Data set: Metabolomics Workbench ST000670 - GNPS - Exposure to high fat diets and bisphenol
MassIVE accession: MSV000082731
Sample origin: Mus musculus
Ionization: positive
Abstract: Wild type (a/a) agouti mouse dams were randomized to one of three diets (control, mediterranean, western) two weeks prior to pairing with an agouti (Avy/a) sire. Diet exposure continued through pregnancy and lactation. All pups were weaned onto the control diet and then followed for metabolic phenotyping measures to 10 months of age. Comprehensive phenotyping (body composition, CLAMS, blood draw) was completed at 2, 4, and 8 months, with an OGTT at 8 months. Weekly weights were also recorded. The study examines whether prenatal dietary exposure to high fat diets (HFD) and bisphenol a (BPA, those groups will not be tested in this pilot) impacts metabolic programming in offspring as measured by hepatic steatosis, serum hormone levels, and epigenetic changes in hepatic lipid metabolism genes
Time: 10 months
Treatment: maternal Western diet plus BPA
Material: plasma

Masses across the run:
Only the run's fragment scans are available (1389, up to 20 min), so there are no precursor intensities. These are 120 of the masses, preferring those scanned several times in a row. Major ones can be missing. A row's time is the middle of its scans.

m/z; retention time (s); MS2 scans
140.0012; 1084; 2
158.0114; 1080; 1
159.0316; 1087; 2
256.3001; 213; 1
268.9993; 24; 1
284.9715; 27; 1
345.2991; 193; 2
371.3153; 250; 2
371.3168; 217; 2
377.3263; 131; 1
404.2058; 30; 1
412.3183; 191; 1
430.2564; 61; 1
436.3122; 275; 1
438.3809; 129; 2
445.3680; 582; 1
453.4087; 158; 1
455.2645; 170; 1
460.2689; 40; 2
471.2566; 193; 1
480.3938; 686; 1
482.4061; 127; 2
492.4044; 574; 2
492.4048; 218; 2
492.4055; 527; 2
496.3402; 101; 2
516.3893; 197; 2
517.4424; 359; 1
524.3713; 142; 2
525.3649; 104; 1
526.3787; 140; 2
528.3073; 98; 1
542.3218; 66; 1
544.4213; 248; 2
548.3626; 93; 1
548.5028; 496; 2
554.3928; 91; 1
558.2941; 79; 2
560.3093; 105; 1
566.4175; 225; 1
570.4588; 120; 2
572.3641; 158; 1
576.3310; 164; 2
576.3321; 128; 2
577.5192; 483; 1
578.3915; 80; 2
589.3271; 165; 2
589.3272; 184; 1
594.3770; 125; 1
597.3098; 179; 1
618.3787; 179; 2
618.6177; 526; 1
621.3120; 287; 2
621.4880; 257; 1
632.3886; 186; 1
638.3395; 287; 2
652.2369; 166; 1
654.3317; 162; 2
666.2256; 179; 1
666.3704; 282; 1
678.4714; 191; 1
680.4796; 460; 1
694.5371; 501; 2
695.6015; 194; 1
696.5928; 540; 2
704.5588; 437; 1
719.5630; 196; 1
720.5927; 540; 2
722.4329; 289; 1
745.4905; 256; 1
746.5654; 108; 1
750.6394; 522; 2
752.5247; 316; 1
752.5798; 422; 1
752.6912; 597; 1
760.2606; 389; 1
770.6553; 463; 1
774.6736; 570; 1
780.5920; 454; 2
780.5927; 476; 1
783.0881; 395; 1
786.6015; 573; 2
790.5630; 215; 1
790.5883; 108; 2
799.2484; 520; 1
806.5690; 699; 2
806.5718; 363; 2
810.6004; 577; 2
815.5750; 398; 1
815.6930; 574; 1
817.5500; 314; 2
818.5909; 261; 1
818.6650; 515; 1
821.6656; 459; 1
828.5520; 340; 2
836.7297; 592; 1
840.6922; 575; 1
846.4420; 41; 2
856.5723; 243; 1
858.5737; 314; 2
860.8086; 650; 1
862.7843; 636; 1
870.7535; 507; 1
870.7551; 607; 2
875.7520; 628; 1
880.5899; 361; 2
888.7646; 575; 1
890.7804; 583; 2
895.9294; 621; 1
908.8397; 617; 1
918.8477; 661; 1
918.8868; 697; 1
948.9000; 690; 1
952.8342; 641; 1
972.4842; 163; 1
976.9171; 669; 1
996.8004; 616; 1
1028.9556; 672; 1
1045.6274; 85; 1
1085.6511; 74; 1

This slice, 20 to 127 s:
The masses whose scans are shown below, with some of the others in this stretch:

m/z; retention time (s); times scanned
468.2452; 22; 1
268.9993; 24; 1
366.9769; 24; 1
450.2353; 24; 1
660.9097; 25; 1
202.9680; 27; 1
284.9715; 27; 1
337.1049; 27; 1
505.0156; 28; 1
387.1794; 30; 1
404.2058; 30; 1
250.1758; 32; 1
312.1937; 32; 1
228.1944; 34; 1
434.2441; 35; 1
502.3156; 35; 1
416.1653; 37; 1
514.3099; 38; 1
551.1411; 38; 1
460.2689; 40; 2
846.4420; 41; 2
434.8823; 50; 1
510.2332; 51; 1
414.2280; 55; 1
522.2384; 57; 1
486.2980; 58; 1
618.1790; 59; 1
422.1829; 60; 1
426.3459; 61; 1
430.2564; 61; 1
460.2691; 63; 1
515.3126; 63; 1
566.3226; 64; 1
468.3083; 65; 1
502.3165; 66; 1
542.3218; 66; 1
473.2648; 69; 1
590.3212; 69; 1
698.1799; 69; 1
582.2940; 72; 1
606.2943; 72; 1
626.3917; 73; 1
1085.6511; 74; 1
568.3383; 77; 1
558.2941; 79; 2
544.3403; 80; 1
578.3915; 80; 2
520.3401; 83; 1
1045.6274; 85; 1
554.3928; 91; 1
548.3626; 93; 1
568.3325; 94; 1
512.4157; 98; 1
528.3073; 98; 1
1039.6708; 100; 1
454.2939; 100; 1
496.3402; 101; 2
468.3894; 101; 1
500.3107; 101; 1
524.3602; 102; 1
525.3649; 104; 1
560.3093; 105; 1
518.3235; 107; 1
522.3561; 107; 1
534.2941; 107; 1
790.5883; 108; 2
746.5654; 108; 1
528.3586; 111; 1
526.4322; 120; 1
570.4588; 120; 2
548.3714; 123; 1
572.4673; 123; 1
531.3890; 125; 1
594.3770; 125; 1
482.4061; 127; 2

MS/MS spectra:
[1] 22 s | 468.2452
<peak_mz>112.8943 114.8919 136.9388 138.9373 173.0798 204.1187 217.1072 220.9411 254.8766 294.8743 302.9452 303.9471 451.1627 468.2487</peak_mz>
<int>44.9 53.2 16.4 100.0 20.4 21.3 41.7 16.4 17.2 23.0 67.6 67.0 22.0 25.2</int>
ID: Tentative composition C20H38NO11+. This ion alone may not settle the call. Some main peaks are unassigned, so the spectrum may be mixed.

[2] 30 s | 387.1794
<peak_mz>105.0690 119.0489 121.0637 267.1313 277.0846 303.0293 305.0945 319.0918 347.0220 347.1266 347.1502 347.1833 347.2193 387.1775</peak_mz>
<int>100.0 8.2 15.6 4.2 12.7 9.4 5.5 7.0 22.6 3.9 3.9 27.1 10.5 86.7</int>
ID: Tentatively Cc1ccc(C2OC3COC(c4ccc(C)cc4)OC3C(C(O)CO)O2)cc1 (C22H26O6, [M+H]+). Estimated probability 0.50.
Peak assignments:
  m/z 105.0690 C8H9+
  m/z 119.0489 C8H7O+
  m/z 121.0637 C8H9O+
  m/z 387.1775 precursor
Ranked candidates for C22H26O6 [M+H]+:
  0.50 Cc1ccc(C2OC3COC(c4ccc(C)cc4)OC3C(C(O)CO)O2)cc1
  0.03 Cc1cccc(C2OC3COC(c4cccc(C)c4)OC3C(C(O)CO)O2)c1
  0.47 other

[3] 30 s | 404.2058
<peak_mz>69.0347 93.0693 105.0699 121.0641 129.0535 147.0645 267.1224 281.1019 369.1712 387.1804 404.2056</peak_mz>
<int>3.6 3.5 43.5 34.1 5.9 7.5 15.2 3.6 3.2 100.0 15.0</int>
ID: Elutes with scan 2, and together they fit one molecule, C22H26O6, as [M+H]+ there and [M+NH4]+ here. The ion is then C22H30NO6+.
Peak assignments:
  m/z 105.0699 C8H9+
  m/z 121.0641 C8H9O+
  m/z 129.0535 C6H9O3+
  m/z 147.0645 C6H11O4+
  m/z 267.1224 C14H19O5+
  m/z 387.1804 C22H27O6+ (NH3 lost)
  m/z 404.2056 precursor
Ranked candidates for C22H26O6 [M+NH4]+:
  0.47 Cc1ccc(C2OC3COC(c4ccc(C)cc4)OC3C(C(O)CO)O2)cc1
  0.06 Cc1cccc(C2OC3COC(c4cccc(C)c4)OC3C(C(O)CO)O2)c1
  0.05 Cc1ccccc1C1OC2COC(c3ccccc3C)OC2C(C(O)CO)O1
  0.04 Cc1ccc(C2OCC(C3OC(c4ccc(C)cc4)OC3C(O)CO)O2)cc1
  0.38 other

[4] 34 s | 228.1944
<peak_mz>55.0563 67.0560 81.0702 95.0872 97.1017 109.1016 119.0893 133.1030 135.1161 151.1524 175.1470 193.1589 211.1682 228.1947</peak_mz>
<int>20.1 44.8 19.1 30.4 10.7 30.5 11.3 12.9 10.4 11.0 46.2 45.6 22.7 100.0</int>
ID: Composition C13H26NO2+; not identified further. Estimated probability 1.00. Class: Fatty Acyls.
Peak assignments:
  m/z 81.0702 C6H9+
  m/z 97.1017 C7H13+
  m/z 109.1016 C8H13+
  m/z 135.1161 C10H15+
  m/z 175.1470 C13H19+ (2 H2O + NH3 lost)
  m/z 193.1589 C13H21O+ (H2O + NH3 lost)
  m/z 211.1682 C13H23O2+ (NH3 lost)
  m/z 228.1947 precursor

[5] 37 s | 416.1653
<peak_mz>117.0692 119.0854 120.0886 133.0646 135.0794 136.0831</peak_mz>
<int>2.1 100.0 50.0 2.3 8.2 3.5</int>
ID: Formula candidates: C21H26N3O4S+, score 0.28. Small ions: 119.0854 C9H11+.

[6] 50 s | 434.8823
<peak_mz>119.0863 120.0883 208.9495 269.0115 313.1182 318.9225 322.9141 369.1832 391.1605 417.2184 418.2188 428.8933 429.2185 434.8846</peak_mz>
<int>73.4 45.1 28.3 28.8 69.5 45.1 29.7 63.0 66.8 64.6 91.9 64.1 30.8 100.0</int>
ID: Small ions: 119.0863 C9H11+.

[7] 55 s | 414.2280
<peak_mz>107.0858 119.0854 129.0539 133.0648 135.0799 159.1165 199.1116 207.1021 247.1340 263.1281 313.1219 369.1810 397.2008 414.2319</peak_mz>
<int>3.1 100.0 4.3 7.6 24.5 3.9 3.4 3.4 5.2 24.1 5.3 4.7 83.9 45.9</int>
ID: Composition C24H32NO5+; not identified further. Estimated probability 0.99.
Peak assignments:
  m/z 119.0854 C9H11+
  m/z 129.0539 C6H9O3+
  m/z 133.0648 C9H9O+
  m/z 135.0799 C9H11O+
  m/z 247.1340 C15H19O3+
  m/z 263.1281 C15H19O4+
  m/z 397.2008 C24H29O5+ (NH3 lost)
  m/z 414.2319 precursor

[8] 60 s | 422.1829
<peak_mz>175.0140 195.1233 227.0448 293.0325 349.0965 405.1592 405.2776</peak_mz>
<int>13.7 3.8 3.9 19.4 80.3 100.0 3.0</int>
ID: Formula candidates: C25H25N3NaO2+, score 0.14.

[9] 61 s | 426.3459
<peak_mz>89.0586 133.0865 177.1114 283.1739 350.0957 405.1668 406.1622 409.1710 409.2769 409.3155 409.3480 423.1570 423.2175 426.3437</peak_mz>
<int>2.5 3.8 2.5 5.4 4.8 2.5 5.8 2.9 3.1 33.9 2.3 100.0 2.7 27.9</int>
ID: Tentative composition C21H48NO7+. A better scan would help confirm this. Some main peaks are unassigned, so the spectrum may be mixed.

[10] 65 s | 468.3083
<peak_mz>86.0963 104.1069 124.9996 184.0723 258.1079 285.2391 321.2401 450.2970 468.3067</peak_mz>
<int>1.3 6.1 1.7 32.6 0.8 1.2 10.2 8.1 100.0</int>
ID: lysophosphatidylcholine; LPC 14:0; C22H46NO7P; [M+H]+.
Peak assignments:
  m/z 104.1069 C5H14NO+
  m/z 124.9996 C2H6O4P+
  m/z 184.0723 C5H15NO4P+
  m/z 321.2401 C20H33O3+
  m/z 450.2970 C22H45NO6P+ (H2O lost)
  m/z 468.3067 precursor

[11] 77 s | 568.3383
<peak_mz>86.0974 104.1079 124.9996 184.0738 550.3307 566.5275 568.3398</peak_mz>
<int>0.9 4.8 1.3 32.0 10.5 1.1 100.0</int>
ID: Lipid: LPC 22:6 (C30H50NO7P, [M+H]+). The chain is known only by its carbons and double bonds.
Peak assignments:
  m/z 104.1079 C5H14NO+
  m/z 124.9996 C2H6O4P+
  m/z 184.0738 C5H15NO4P+
  m/z 550.3307 C30H49NO6P+ (H2O lost)
  m/z 568.3398 precursor

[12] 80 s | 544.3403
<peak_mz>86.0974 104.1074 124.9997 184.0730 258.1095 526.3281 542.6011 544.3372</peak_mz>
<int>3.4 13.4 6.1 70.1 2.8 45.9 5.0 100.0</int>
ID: Fragments are those of a lysophosphatidylcholine. Mass fits LPC 20:4, C28H50NO7P, as [M+H]+.
Peak assignments:
  m/z 86.0974 C5H12N+
  m/z 104.1074 C5H14NO+
  m/z 124.9997 C2H6O4P+
  m/z 184.0730 C5H15NO4P+
  m/z 258.1095 C8H21NO6P+
  m/z 526.3281 C28H49NO6P+ (H2O lost)
  m/z 544.3372 precursor

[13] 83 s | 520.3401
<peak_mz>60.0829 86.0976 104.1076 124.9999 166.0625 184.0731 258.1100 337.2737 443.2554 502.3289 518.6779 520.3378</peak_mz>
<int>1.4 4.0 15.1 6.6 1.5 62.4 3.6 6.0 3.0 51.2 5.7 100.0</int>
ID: Fragments are those of a lysophosphatidylcholine. Mass fits LPC 18:2, C26H50NO7P, as [M+H]+. The chain is known only by its carbons and double bonds.
Peak assignments:
  m/z 104.1076 C5H14NO+
  m/z 124.9999 C2H6O4P+
  m/z 184.0731 C5H15NO4P+
  m/z 258.1100 C8H21NO6P+
  m/z 337.2737 C21H37O3+
  m/z 443.2554 C23H40O6P+
  m/z 502.3289 C26H49NO6P+ (H2O lost)
  m/z 520.3378 precursor

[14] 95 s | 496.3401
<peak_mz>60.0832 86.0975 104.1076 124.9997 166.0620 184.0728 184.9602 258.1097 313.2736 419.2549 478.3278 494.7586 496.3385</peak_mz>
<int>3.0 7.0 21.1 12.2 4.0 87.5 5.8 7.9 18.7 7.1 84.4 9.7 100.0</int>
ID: lysophosphatidylcholine; LPC 16:0; C24H50NO7P; [M+H]+.
Peak assignments:
  m/z 86.0975 C5H12N+
  m/z 104.1076 C5H14NO+
  m/z 124.9997 C2H6O4P+
  m/z 166.0620 C5H13NO3P+
  m/z 184.0728 C5H15NO4P+
  m/z 258.1097 C8H21NO6P+
  m/z 313.2736 C19H37O3+
  m/z 419.2549 C21H40O6P+
  m/z 478.3278 C24H49NO6P+ (H2O lost)
  m/z 496.3385 precursor

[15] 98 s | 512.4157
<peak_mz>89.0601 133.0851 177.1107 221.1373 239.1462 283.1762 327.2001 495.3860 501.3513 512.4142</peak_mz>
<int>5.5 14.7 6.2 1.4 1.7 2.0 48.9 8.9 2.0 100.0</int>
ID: C26H58NO8+; most likely C26H54O8 as [M+NH4]+. No structure assigned. Estimated probability 0.97. Class: Organooxygen compounds.
Peak assignments:
  m/z 89.0601 C4H9O2+
  m/z 133.0851 C6H13O3+
  m/z 283.1762 C12H27O7+
  m/z 327.2001 C14H31O8+
  m/z 495.3860 C26H55O8+ (NH3 lost)
  m/z 512.4142 precursor
Ranked candidates for C26H54O8 [M+NH4]+:
  0.18 Dodecylheptaglycol, CCCCCCCCCCCCOCCOCCOCCOCCOCCOCCOCCO
  0.07 CCCCCCCCCCC(C)OCCOCCOCCOCCOCCOCCOCCO (in silico)
  0.06 CCCCCCCC(CCCC)OCCOCCOCCOCCOCCOCCOCCO
  0.69 other

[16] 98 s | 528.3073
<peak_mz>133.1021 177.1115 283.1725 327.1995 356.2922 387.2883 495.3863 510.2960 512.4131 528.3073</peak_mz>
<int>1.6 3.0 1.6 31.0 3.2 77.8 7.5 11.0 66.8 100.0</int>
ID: Fragments are those of a lysophosphatidylethanolamine. Mass fits LPE 22:5, C27H46NO7P, as [M+H]+.
Peak assignments:
  m/z 387.2883 C25H39O3+
  m/z 510.2960 C27H45NO6P+ (H2O lost)
  m/z 528.3073 precursor

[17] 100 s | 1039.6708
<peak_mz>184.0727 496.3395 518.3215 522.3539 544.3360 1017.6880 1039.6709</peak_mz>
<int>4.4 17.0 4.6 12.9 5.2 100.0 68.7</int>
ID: Composition C52H101N2O14P2+; not identified further. This ion alone may not settle the call. Some main peaks are unassigned, so the spectrum may be mixed.

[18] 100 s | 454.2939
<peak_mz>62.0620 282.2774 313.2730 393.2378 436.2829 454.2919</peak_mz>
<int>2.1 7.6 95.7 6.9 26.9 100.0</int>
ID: LPE 16:0, C21H44NO7P, [M+H]+; lysophosphatidylethanolamine by its class-specific fragments.
Peak assignments:
  m/z 282.2774 C18H36NO+
  m/z 313.2730 C19H37O3+
  m/z 393.2378 C19H38O6P+ (C2H7NO lost)
  m/z 436.2829 C21H43NO6P+ (H2O lost)
  m/z 454.2919 precursor

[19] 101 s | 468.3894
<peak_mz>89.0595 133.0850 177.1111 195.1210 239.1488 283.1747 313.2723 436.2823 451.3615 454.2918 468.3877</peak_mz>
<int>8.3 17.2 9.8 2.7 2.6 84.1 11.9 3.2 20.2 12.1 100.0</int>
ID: C24H54NO7+; most likely C24H50O7 as [M+NH4]+. No structure assigned. Estimated probability 0.97. Class: Organooxygen compounds.
Peak assignments:
  m/z 283.1747 C12H27O7+
  m/z 451.3615 C24H51O7+ (NH3 lost)
  m/z 468.3877 precursor
Ranked candidates for C24H50O7 [M+NH4]+:
  0.45 Hexaethylene glycol monododecyl ether, CCCCCCCCCCCCOCCOCCOCCOCCOCCOCCO
  0.04 CCCCCCCCCCC(C)OCCOCCOCCOCCOCCOCCO (in silico)
  0.03 CCCCCCCC(CCCC)OCCOCCOCCOCCOCCOCCO
  0.48 other

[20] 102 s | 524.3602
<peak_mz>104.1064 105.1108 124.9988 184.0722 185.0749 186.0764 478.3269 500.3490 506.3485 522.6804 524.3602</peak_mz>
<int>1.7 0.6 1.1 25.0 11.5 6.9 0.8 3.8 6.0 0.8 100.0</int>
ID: Mass differences fit H2O to 506.3485. Small ions: 104.1064 C5H14NO+.

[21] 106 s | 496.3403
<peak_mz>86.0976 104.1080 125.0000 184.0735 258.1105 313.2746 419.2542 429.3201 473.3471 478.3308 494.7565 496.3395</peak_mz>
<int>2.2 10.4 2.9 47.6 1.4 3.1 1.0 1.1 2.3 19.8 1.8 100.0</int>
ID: lysophosphatidylcholine; LPC 16:0; C24H50NO7P; [M+H]+.
Peak assignments:
  m/z 104.1080 C5H14NO+
  m/z 125.0000 C2H6O4P+
  m/z 184.0735 C5H15NO4P+
  m/z 313.2746 C19H37O3+
  m/z 478.3308 C24H49NO6P+ (H2O lost)
  m/z 496.3395 precursor

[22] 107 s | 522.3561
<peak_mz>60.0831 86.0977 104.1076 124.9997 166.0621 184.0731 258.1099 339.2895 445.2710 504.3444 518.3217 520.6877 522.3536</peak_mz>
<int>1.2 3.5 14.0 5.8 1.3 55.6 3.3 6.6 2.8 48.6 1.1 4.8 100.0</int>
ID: Lipid: LPC 18:1 (C26H52NO7P, [M+H]+).
Peak assignments:
  m/z 104.1076 C5H14NO+
  m/z 124.9997 C2H6O4P+
  m/z 184.0731 C5H15NO4P+
  m/z 258.1099 C8H21NO6P+
  m/z 339.2895 C21H39O3+
  m/z 445.2710 C23H42O6P+
  m/z 504.3444 C26H51NO6P+ (H2O lost)
  m/z 522.3536 precursor

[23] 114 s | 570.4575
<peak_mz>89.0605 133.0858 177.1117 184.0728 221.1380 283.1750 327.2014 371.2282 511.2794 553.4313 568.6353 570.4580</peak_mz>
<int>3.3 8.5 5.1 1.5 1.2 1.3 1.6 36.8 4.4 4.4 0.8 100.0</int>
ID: C29H64NO9+; most likely C29H60O9 as [M+NH4]+. No structure assigned. Estimated probability 0.96. Class: Organooxygen compounds.
Peak assignments:
  m/z 89.0605 C4H9O2+
  m/z 133.0858 C6H13O3+
  m/z 177.1117 C8H17O4+
  m/z 327.2014 C14H31O8+
  m/z 371.2282 C16H35O9+
  m/z 553.4313 C29H61O9+ (NH3 lost)
  m/z 570.4580 precursor
Ranked candidates for C29H60O9 [M+NH4]+:
  0.23 CCCCCCCCCCCC(C)OCCOCCOCCOCCOCCOCCOCCOCCO
  0.06 CCCCCCCCCCCCCOCCOCCOCCOCCOCCOCCOCCOCCO
  0.03 CCCCCCC(CCCCCC)OCCOCCOCCOCCOCCOCCOCCOCCO (in silico)
  0.68 other

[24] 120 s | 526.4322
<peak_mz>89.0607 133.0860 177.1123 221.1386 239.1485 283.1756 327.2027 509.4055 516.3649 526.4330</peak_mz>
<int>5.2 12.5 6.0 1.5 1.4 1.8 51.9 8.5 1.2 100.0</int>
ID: C27H60NO8+; most likely C27H56O8 as [M+NH4]+. No structure assigned. Estimated probability 0.92. Class: Organooxygen compounds.
Peak assignments:
  m/z 327.2027 C14H31O8+
  m/z 509.4055 C27H57O8+ (NH3 lost)
  m/z 526.4330 precursor

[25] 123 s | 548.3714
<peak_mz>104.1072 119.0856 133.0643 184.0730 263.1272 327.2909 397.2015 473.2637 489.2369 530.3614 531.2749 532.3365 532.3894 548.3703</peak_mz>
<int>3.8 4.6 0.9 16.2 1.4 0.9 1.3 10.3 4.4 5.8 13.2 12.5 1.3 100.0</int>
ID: Lipid: LPC 20:2 (C28H54NO7P, [M+H]+). The chain is known only by its carbons and double bonds.
Peak assignments:
  m/z 104.1072 C5H14NO+
  m/z 119.0856 C9H11+
  m/z 133.0643 C9H9O+
  m/z 184.0730 C5H15NO4P+
  m/z 263.1272 C15H19O4+
  m/z 327.2909 C20H39O3+
  m/z 530.3614 C28H53NO6P+ (H2O lost)
  m/z 532.3365 C27H51NO7P+ (CH4 lost)
  m/z 548.3703 precursor

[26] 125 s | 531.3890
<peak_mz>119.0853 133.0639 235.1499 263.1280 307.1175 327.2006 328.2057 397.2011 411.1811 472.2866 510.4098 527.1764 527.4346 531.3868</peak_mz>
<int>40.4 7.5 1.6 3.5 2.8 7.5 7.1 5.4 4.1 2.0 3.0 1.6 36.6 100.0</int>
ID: Tentative composition C27H56NaO8+. This ion alone may not settle the call. Estimated probability 0.75.
Peak assignments:
  m/z 119.0853 C9H11+
  m/z 133.0639 C9H9O+
  m/z 327.2006 C14H31O8+
  m/z 531.3868 precursor

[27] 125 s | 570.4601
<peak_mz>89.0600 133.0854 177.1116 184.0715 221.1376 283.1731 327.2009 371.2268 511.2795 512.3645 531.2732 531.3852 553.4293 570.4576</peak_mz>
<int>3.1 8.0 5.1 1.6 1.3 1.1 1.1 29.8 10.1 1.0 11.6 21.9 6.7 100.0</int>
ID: C29H64NO9+; most likely C29H60O9 as [M+NH4]+. No structure assigned. Estimated probability 0.97.
Peak assignments:
  m/z 89.0600 C4H9O2+
  m/z 133.0854 C6H13O3+
  m/z 177.1116 C8H17O4+
  m/z 221.1376 C10H21O5+
  m/z 371.2268 C16H35O9+
  m/z 553.4293 C29H61O9+ (NH3 lost)
  m/z 570.4576 precursor
Ranked candidates for C29H60O9 [M+NH4]+:
  0.20 CCCCCCCCCCCC(C)OCCOCCOCCOCCOCCOCCOCCOCCO
  0.05 CC(C)CCCCCCCCCCOCCOCCOCCOCCOCCOCCOCCOCCO
  0.05 CCCCCCCCCCCCCOCCOCCOCCOCCOCCOCCOCCOCCO
  0.70 other

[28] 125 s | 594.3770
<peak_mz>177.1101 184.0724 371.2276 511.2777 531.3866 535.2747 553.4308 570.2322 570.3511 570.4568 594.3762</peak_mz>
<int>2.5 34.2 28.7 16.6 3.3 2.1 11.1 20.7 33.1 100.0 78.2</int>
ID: Tentative composition C29H57NO9P+. Some main peaks are unassigned, so the spectrum may be mixed.

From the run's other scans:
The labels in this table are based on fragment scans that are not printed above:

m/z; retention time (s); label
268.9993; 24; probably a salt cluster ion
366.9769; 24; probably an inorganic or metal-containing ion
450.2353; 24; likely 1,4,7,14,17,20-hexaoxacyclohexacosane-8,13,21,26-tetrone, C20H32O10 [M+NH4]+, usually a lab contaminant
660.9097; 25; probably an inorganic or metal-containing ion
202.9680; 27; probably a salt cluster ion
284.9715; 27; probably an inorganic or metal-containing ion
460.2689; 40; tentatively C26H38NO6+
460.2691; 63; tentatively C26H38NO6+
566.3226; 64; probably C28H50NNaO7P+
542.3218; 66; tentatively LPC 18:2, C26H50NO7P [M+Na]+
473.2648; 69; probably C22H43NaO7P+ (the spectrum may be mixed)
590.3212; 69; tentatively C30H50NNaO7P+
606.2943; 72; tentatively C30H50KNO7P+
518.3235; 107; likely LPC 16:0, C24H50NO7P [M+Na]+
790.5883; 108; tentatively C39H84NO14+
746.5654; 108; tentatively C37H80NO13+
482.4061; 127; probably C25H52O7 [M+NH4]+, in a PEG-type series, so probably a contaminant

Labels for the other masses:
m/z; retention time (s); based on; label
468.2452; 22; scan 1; tentatively C20H38NO11+ (the spectrum may be mixed)
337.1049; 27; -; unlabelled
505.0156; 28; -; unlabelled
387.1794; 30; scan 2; tentatively Cc1ccc(C2OC3COC(c4ccc(C)cc4)OC3C(C(O)CO)O2)cc1, C22H26O6 [M+H]+
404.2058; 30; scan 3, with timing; probably [M+NH4]+ of the molecule that gives 387.1794 (C22H26O6)
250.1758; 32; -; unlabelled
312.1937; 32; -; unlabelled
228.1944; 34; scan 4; C13H26NO2+
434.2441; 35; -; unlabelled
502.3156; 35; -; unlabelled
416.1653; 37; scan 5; unlabelled
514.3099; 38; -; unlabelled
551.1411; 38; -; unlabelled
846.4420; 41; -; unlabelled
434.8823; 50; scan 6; unlabelled
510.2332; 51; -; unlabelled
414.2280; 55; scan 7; C24H32NO5+
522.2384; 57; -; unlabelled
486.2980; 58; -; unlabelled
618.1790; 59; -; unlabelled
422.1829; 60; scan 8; unlabelled
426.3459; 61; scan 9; tentatively C21H48NO7+ (the spectrum may be mixed)
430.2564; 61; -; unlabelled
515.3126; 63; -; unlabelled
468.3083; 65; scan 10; LPC 14:0, C22H46NO7P [M+H]+
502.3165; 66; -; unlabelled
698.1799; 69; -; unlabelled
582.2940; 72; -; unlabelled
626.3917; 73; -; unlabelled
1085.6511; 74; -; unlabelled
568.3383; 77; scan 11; LPC 22:6, C30H50NO7P [M+H]+
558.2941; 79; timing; probably [M+K]+ of the molecule that gives 520.3401 (LPC 18:2)
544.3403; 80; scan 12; LPC 20:4, C28H50NO7P [M+H]+
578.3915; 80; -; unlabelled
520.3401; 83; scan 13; LPC 18:2, C26H50NO7P [M+H]+
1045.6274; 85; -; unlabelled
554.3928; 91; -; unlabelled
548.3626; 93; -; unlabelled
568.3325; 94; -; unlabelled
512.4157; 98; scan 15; probably C26H54O8 [M+NH4]+, in a PEG-type series, so probably a contaminant
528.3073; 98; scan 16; LPE 22:5, C27H46NO7P [M+H]+
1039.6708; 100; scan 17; probably C52H101N2O14P2+ (the spectrum may be mixed)
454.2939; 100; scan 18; LPE 16:0, C21H44NO7P [M+H]+
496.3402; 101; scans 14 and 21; LPC 16:0, C24H50NO7P [M+H]+
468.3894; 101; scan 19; probably C24H50O7 [M+NH4]+, in a PEG-type series, so probably a contaminant
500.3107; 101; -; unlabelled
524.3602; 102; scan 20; unlabelled
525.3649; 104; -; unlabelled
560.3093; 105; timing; probably [M+K]+ of the molecule that gives 522.3561 (LPC 18:1)
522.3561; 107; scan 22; LPC 18:1, C26H52NO7P [M+H]+
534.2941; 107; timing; probably [M+K]+ of the molecule that gives 518.3235 (likely LPC 16:0)
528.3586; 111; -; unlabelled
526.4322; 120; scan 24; probably C27H56O8 [M+NH4]+, in a PEG-type series, so probably a contaminant
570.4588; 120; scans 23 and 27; probably C29H60O9 [M+NH4]+, in a PEG-type series, so probably a contaminant
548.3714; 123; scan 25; LPC 20:2, C28H54NO7P [M+H]+
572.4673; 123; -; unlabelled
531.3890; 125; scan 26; tentatively C27H56NaO8+
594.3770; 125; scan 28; tentatively C29H57NO9P+ (the spectrum may be mixed)

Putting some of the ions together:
- At 30 s, 2 masses probably come from one molecule, tentatively Cc1ccc(C2OC3COC(c4ccc(C)cc4)OC3C(C(O)CO)O2)cc1 (C22H26O6): 387.1794 [M+H]+ and 404.2058 [M+NH4]+.
- At 83 s, 2 masses probably come from one molecule, LPC 18:2 (C26H50NO7P): 520.3401 [M+H]+ and 558.2941 [M+K]+.
- At 107 s, 2 masses probably come from one molecule, likely LPC 16:0 (C24H50NO7P): 518.3235 [M+Na]+ and 534.2941 [M+K]+.
- At 107 s, 2 masses probably come from one molecule, LPC 18:1 (C26H52NO7P): 522.3561 [M+H]+ and 560.3093 [M+K]+.